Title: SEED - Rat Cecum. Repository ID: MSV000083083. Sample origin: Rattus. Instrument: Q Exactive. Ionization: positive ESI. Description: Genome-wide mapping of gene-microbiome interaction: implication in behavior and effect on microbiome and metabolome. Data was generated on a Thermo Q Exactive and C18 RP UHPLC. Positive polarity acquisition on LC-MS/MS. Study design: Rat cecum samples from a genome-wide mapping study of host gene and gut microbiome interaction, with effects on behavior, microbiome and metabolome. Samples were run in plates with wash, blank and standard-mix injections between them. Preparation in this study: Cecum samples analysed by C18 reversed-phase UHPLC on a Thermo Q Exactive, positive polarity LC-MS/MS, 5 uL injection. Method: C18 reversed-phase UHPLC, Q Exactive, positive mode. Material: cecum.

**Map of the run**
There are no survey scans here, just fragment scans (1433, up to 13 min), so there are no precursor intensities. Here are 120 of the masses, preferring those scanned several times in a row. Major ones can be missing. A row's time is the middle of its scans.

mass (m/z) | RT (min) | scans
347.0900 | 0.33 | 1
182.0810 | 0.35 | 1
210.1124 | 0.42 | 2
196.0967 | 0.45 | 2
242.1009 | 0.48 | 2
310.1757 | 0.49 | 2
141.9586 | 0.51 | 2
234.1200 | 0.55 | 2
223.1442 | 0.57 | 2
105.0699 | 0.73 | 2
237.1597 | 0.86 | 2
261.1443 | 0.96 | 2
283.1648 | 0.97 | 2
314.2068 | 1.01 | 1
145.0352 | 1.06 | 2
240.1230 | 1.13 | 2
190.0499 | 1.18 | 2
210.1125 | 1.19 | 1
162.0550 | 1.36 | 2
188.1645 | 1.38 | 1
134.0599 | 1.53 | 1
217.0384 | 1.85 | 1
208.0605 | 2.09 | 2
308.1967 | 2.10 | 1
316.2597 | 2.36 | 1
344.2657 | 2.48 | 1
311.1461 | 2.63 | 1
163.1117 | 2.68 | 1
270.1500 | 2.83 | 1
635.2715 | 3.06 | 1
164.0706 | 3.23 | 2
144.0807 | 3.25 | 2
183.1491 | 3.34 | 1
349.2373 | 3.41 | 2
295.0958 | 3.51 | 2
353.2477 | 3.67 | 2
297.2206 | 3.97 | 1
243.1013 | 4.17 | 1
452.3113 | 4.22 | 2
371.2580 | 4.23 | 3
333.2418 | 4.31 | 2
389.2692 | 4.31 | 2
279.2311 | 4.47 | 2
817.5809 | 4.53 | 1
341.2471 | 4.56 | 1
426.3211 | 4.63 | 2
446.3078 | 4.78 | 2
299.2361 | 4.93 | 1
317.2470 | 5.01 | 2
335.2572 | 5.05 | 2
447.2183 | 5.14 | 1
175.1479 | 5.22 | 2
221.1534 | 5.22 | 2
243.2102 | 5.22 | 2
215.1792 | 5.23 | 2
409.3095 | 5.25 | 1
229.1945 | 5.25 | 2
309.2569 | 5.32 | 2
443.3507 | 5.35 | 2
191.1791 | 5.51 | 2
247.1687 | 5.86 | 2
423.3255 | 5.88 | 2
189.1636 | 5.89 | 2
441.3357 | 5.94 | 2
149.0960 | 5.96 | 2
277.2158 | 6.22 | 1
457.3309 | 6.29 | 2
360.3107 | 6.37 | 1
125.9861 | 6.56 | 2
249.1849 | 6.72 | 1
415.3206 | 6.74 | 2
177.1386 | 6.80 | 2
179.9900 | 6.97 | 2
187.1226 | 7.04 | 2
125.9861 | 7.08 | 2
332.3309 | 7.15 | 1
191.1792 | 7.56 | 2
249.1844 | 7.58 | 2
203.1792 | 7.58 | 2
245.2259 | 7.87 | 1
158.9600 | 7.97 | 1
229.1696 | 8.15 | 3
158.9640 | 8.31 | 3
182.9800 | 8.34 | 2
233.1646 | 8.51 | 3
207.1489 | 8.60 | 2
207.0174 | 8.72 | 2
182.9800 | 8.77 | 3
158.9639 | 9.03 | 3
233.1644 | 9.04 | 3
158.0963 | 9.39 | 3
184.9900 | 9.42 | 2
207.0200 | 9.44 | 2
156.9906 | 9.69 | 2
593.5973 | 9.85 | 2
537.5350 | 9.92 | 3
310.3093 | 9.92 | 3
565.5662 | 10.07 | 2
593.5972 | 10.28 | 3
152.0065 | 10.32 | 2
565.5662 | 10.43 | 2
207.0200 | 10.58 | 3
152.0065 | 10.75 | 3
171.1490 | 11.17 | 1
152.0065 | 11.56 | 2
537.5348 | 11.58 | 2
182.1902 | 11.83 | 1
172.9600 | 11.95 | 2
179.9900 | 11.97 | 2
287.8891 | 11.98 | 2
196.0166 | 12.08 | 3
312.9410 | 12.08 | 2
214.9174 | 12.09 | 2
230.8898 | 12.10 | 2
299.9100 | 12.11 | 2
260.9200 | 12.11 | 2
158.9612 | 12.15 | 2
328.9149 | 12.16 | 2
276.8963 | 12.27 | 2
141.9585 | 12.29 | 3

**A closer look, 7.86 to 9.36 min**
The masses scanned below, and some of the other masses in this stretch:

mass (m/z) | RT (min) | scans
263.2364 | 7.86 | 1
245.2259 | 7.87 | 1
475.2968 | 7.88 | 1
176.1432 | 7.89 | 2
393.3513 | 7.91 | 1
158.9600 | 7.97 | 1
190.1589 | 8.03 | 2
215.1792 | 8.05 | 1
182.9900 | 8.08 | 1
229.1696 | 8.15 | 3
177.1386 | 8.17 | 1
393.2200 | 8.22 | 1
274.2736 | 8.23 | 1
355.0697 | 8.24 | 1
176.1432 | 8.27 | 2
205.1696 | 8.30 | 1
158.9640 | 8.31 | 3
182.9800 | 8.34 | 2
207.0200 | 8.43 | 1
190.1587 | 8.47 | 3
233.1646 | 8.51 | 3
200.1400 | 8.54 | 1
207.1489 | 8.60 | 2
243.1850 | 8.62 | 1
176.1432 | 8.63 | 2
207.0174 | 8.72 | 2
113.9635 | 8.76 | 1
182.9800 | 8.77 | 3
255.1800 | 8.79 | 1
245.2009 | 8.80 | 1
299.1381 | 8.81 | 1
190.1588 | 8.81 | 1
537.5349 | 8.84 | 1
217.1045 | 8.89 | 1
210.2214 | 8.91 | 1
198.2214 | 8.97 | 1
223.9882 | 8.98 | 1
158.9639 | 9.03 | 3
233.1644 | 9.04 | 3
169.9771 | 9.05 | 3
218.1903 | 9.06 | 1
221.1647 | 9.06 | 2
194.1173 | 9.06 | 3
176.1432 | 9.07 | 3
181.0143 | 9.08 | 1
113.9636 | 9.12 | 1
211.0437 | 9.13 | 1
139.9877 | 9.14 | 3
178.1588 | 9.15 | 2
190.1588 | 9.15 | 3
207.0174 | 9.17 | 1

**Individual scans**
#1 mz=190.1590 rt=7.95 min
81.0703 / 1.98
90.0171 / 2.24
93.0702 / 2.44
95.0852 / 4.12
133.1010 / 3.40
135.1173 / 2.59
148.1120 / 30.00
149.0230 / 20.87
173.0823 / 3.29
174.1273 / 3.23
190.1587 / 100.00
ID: The ion is C13H20N+.
Candidates for C13H19N [M+H]+, with the chance of each:
- 0.04 3,3-dimethyl-6-propan-2-yl-1,2-dihydroindole, CC(C)c1ccc2c(c1)NCC2(C)C
- 0.04 2-methyl-8-propan-2-yl-1,2,3,4-tetrahydroquinoline, CC1CCc2cccc(C(C)C)c2N1
- 0.04 3,3-dimethyl-7-propan-2-yl-1,2-dihydroindole, CC(C)c1cccc2c1NCC2(C)C
- 0.88 none of these
Peak assignments:
- 190.1587: C13H20N+ (precursor)
- 174.1273: C12H16N+ (loss of CH4)
- 148.1120: C10H14N+ (loss of C3H6)
- 135.1173: C10H15+ (loss of C3H5N)
- 133.1010: C10H13+ (loss of C3H7N)
- 95.0852: C7H11+ (loss of C6H9N)
- 93.0702: C7H9+ (loss of C6H11N)
- 81.0703: C6H9+ (loss of C7H11N)

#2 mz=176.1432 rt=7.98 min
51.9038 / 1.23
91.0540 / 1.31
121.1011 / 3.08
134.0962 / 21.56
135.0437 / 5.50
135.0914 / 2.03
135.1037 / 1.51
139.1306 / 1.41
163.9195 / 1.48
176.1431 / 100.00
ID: The ion is C12H18N+.
Peak assignments:
- 176.1431: C12H18N+ (precursor)
- 134.0962: C9H12N+ (loss of C3H6)
- 121.1011: C9H13+ (loss of C3H5N)
- 91.0540: C7H7+ (loss of C5H11N)

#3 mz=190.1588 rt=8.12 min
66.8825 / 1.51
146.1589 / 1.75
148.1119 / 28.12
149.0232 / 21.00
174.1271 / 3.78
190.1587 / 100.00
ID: The ion is C13H20N+.
Candidates for C13H19N [M+H]+, with the chance of each:
- 0.04 3,3-dimethyl-6-propan-2-yl-1,2-dihydroindole, CC(C)c1ccc2c(c1)NCC2(C)C
- 0.04 2-methyl-8-propan-2-yl-1,2,3,4-tetrahydroquinoline, CC1CCc2cccc(C(C)C)c2N1
- 0.04 3,3-dimethyl-7-propan-2-yl-1,2-dihydroindole, CC(C)c1cccc2c1NCC2(C)C
- 0.88 none of these
Peak assignments:
- 190.1587: C13H20N+ (precursor)
- 174.1271: C12H16N+ (loss of CH4)
- 148.1119: C10H14N+ (loss of C3H6)

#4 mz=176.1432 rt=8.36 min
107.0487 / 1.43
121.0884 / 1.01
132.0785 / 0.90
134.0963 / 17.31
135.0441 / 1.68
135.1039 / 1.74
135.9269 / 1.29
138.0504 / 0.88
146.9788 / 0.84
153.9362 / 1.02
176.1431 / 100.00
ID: The ion is C12H18N+.
Peak assignments:
- 176.1431: C12H18N+ (precursor)
- 135.1039: C9H13N+•
- 134.0963: C9H12N+ (loss of C3H6)

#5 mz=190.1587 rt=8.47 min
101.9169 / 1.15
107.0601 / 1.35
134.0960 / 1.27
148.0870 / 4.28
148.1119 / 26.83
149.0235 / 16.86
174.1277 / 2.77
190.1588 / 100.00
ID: The ion is C13H20N+.
Candidates for C13H19N [M+H]+, with the chance of each:
- 0.04 3,3-dimethyl-6-propan-2-yl-1,2-dihydroindole, CC(C)c1ccc2c(c1)NCC2(C)C
- 0.04 2-methyl-8-propan-2-yl-1,2,3,4-tetrahydroquinoline, CC1CCc2cccc(C(C)C)c2N1
- 0.04 3,3-dimethyl-7-propan-2-yl-1,2-dihydroindole, CC(C)c1cccc2c1NCC2(C)C
- 0.88 none of these
Peak assignments:
- 190.1588: C13H20N+ (precursor)
- 174.1277: C12H16N+ (loss of CH4)
- 148.1119: C10H14N+ (loss of C3H6)
- 134.0960: C9H12N+ (loss of C4H8)

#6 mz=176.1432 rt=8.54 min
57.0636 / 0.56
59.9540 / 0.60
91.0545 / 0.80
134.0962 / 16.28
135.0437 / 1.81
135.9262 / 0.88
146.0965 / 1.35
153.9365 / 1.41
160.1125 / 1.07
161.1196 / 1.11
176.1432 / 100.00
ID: The ion is C12H18N+.
Peak assignments:
- 176.1432: C12H18N+ (precursor)
- 160.1125: C11H14N+ (loss of CH4)
- 146.0965: C10H12N+ (loss of C2H6)
- 134.0962: C9H12N+ (loss of C3H6)
- 91.0545: C7H7+ (loss of C5H11N)

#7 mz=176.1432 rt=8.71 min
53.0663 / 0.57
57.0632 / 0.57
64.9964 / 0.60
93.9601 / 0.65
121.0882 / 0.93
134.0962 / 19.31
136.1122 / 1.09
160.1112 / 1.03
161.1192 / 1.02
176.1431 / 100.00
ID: The ion is C12H18N+.
Peak assignments:
- 176.1431: C12H18N+ (precursor)
- 160.1112: C11H14N+ (loss of CH4)
- 136.1122: C9H14N+ (loss of C3H4)
- 134.0962: C9H12N+ (loss of C3H6)

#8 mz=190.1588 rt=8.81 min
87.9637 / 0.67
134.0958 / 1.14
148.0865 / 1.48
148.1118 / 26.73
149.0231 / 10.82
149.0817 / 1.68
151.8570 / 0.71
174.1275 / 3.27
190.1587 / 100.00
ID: The ion is C13H20N+.
Peak assignments:
- 190.1587: C13H20N+ (precursor)
- 174.1275: C12H16N+ (loss of CH4)
- 148.1118: C10H14N+ (loss of C3H6)
- 134.0958: C9H12N+ (loss of C4H8)

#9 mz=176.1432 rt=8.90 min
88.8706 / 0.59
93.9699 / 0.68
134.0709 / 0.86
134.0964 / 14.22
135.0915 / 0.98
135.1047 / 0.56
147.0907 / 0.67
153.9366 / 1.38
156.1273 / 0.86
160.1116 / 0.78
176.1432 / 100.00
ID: The ion is C12H18N+.
Peak assignments:
- 176.1432: C12H18N+ (precursor)
- 160.1116: C11H14N+ (loss of CH4)
- 134.0964: C9H12N+ (loss of C3H6)

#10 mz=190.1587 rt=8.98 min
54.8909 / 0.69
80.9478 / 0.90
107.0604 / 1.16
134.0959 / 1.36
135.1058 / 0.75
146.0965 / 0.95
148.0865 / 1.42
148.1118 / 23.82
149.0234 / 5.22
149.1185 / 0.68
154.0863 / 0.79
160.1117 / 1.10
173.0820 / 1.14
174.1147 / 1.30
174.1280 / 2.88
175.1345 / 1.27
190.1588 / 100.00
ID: The ion is C13H20N+.
Peak assignments:
- 190.1588: C13H20N+ (precursor)
- 174.1280: C12H16N+ (loss of CH4)
- 160.1117: C11H14N+ (loss of C2H6)
- 148.1118: C10H14N+ (loss of C3H6)
- 146.0965: C10H12N+ (loss of C3H8)
- 134.0959: C9H12N+ (loss of C4H8)

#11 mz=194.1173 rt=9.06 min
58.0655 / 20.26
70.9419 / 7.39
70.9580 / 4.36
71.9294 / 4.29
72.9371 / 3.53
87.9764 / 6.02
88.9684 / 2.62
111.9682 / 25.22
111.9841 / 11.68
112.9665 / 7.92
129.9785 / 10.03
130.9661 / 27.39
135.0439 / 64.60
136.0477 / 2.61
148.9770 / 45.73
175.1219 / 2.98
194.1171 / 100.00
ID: Ion C11H16NO2+, likely [M]+ of C11H16NO2; structure open.

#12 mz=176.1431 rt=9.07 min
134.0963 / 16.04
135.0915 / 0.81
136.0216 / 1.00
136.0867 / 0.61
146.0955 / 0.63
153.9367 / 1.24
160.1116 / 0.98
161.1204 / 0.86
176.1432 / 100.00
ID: The ion is C12H18N+.
Peak assignments:
- 176.1432: C12H18N+ (precursor)
- 160.1116: C11H14N+ (loss of CH4)
- 134.0963: C9H12N+ (loss of C3H6)

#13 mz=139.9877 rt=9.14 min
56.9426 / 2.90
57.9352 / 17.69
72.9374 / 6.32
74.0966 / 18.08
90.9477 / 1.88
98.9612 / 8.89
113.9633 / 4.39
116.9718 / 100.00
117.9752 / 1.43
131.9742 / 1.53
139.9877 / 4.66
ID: Likely inorganic or metal-containing ion.

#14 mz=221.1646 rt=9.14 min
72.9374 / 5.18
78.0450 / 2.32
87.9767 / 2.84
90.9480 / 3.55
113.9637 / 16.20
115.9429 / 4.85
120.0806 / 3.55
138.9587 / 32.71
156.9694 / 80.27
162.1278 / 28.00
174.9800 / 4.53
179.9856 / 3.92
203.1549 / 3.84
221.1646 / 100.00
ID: Likely inorganic or metal-containing ion.

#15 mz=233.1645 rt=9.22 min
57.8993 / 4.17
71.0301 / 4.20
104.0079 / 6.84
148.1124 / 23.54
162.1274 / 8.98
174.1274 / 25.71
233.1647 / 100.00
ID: Ion C14H21N2O+, likely [M+H]+ of C14H20N2O; structure open.
Peak assignments:
- 233.1647: C14H21N2O+ (precursor)
- 174.1274: C12H16N+ (loss of C2H5NO)
- 162.1274: C11H16N+ (loss of C3H5NO)
- 148.1124: C10H14N+ (loss of C4H7NO)

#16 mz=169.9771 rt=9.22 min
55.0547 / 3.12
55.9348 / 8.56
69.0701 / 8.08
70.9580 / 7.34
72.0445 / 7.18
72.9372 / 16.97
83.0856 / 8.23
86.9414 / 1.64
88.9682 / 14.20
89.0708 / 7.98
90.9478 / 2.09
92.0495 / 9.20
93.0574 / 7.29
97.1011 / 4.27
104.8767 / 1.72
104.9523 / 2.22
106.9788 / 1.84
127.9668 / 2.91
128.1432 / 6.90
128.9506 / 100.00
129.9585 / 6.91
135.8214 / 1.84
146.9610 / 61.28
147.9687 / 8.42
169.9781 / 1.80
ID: Likely inorganic or metal-containing ion.

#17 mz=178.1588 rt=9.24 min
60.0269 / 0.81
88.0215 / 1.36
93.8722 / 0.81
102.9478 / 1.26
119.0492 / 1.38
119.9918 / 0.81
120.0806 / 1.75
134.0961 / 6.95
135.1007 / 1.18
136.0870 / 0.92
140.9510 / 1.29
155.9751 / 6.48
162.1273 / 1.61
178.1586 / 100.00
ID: The ion is C12H20N+.

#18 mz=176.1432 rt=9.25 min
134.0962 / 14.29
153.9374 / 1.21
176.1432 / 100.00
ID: The ion is C12H18N+.
Peak assignments:
- 176.1432: C12H18N+ (precursor)
- 134.0962: C9H12N+ (loss of C3H6)

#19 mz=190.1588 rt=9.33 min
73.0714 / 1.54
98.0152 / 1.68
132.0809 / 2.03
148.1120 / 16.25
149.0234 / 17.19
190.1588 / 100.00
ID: Best ion formula, uncertain: C13H20N+.
Candidates for C13H19N [M+H]+, with the chance of each:
- 0.07 1,7-dimethyl-3-propan-2-yl-6,7-dihydroindole, CC(C)c1cn(C)c2c1C=CCC2C
- 0.04 N-but-3-enyl-2-propylaniline, C=CCCNc1ccccc1CCC
- 0.03 4,5-dimethyl-2-propan-2-yl-4,5-dihydroisoindole, CC1C=Cc2cn(C(C)C)cc2C1C
- 0.86 none of these
Peak assignments:
- 190.1588: C13H20N+ (precursor)
- 148.1120: C10H14N+ (loss of C3H6)
- 132.0809: C9H10N+ (loss of C4H10)

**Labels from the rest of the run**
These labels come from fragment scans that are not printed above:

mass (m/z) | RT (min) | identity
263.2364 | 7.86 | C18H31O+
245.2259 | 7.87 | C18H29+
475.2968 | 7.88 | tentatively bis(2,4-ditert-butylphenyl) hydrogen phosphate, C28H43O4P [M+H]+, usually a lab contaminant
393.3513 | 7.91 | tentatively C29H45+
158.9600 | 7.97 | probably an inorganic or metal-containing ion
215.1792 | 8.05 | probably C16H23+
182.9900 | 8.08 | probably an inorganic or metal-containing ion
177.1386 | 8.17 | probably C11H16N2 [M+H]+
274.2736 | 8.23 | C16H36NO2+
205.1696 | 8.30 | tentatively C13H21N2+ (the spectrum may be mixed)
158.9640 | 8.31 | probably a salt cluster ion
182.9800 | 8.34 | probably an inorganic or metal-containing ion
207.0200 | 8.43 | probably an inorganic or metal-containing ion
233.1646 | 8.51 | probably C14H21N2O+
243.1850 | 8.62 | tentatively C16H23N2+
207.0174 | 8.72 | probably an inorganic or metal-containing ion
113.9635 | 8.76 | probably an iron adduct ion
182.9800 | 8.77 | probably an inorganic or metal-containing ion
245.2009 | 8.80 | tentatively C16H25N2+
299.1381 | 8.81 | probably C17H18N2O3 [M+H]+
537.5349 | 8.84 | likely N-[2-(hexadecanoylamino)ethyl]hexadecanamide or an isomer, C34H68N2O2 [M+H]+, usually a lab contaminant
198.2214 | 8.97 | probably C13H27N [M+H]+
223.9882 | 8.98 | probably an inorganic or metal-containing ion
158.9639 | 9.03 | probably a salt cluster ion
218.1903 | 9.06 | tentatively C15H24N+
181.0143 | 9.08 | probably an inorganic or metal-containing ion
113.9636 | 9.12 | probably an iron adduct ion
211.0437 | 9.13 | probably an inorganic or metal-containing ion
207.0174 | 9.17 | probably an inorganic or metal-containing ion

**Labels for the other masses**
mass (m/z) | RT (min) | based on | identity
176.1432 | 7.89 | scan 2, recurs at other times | C12H18N+ (perhaps background, or a peak's tail)
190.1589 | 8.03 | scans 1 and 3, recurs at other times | C13H20N+ (perhaps background, or a peak's tail)
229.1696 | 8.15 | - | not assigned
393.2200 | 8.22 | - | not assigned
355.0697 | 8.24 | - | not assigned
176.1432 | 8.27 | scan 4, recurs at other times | C12H18N+ (perhaps background, or a peak's tail)
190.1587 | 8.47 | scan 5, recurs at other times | C13H20N+ (perhaps background, or a peak's tail)
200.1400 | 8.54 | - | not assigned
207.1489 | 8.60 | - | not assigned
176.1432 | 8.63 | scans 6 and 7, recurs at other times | C12H18N+ (perhaps background, or a peak's tail)
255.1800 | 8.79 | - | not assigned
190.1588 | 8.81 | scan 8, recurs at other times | C13H20N+ (perhaps background, or a peak's tail)
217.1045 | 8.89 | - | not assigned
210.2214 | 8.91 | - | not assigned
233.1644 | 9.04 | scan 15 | probably C14H20N2O [M+H]+
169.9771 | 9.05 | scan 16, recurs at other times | probably an inorganic or metal-containing ion (perhaps background, or a peak's tail)
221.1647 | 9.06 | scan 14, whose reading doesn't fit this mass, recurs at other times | not assigned (perhaps background, or a peak's tail)
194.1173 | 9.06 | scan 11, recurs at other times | probably C11H16NO2 [M]+ (perhaps background, or a peak's tail)
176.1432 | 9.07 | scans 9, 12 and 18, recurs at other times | C12H18N+ (perhaps background, or a peak's tail)
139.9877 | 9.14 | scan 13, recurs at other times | probably an inorganic or metal-containing ion (perhaps background, or a peak's tail)
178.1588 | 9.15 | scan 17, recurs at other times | probably C12H20N+ (perhaps background, or a peak's tail)
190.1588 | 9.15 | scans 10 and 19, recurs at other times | C13H20N+ (perhaps background, or a peak's tail)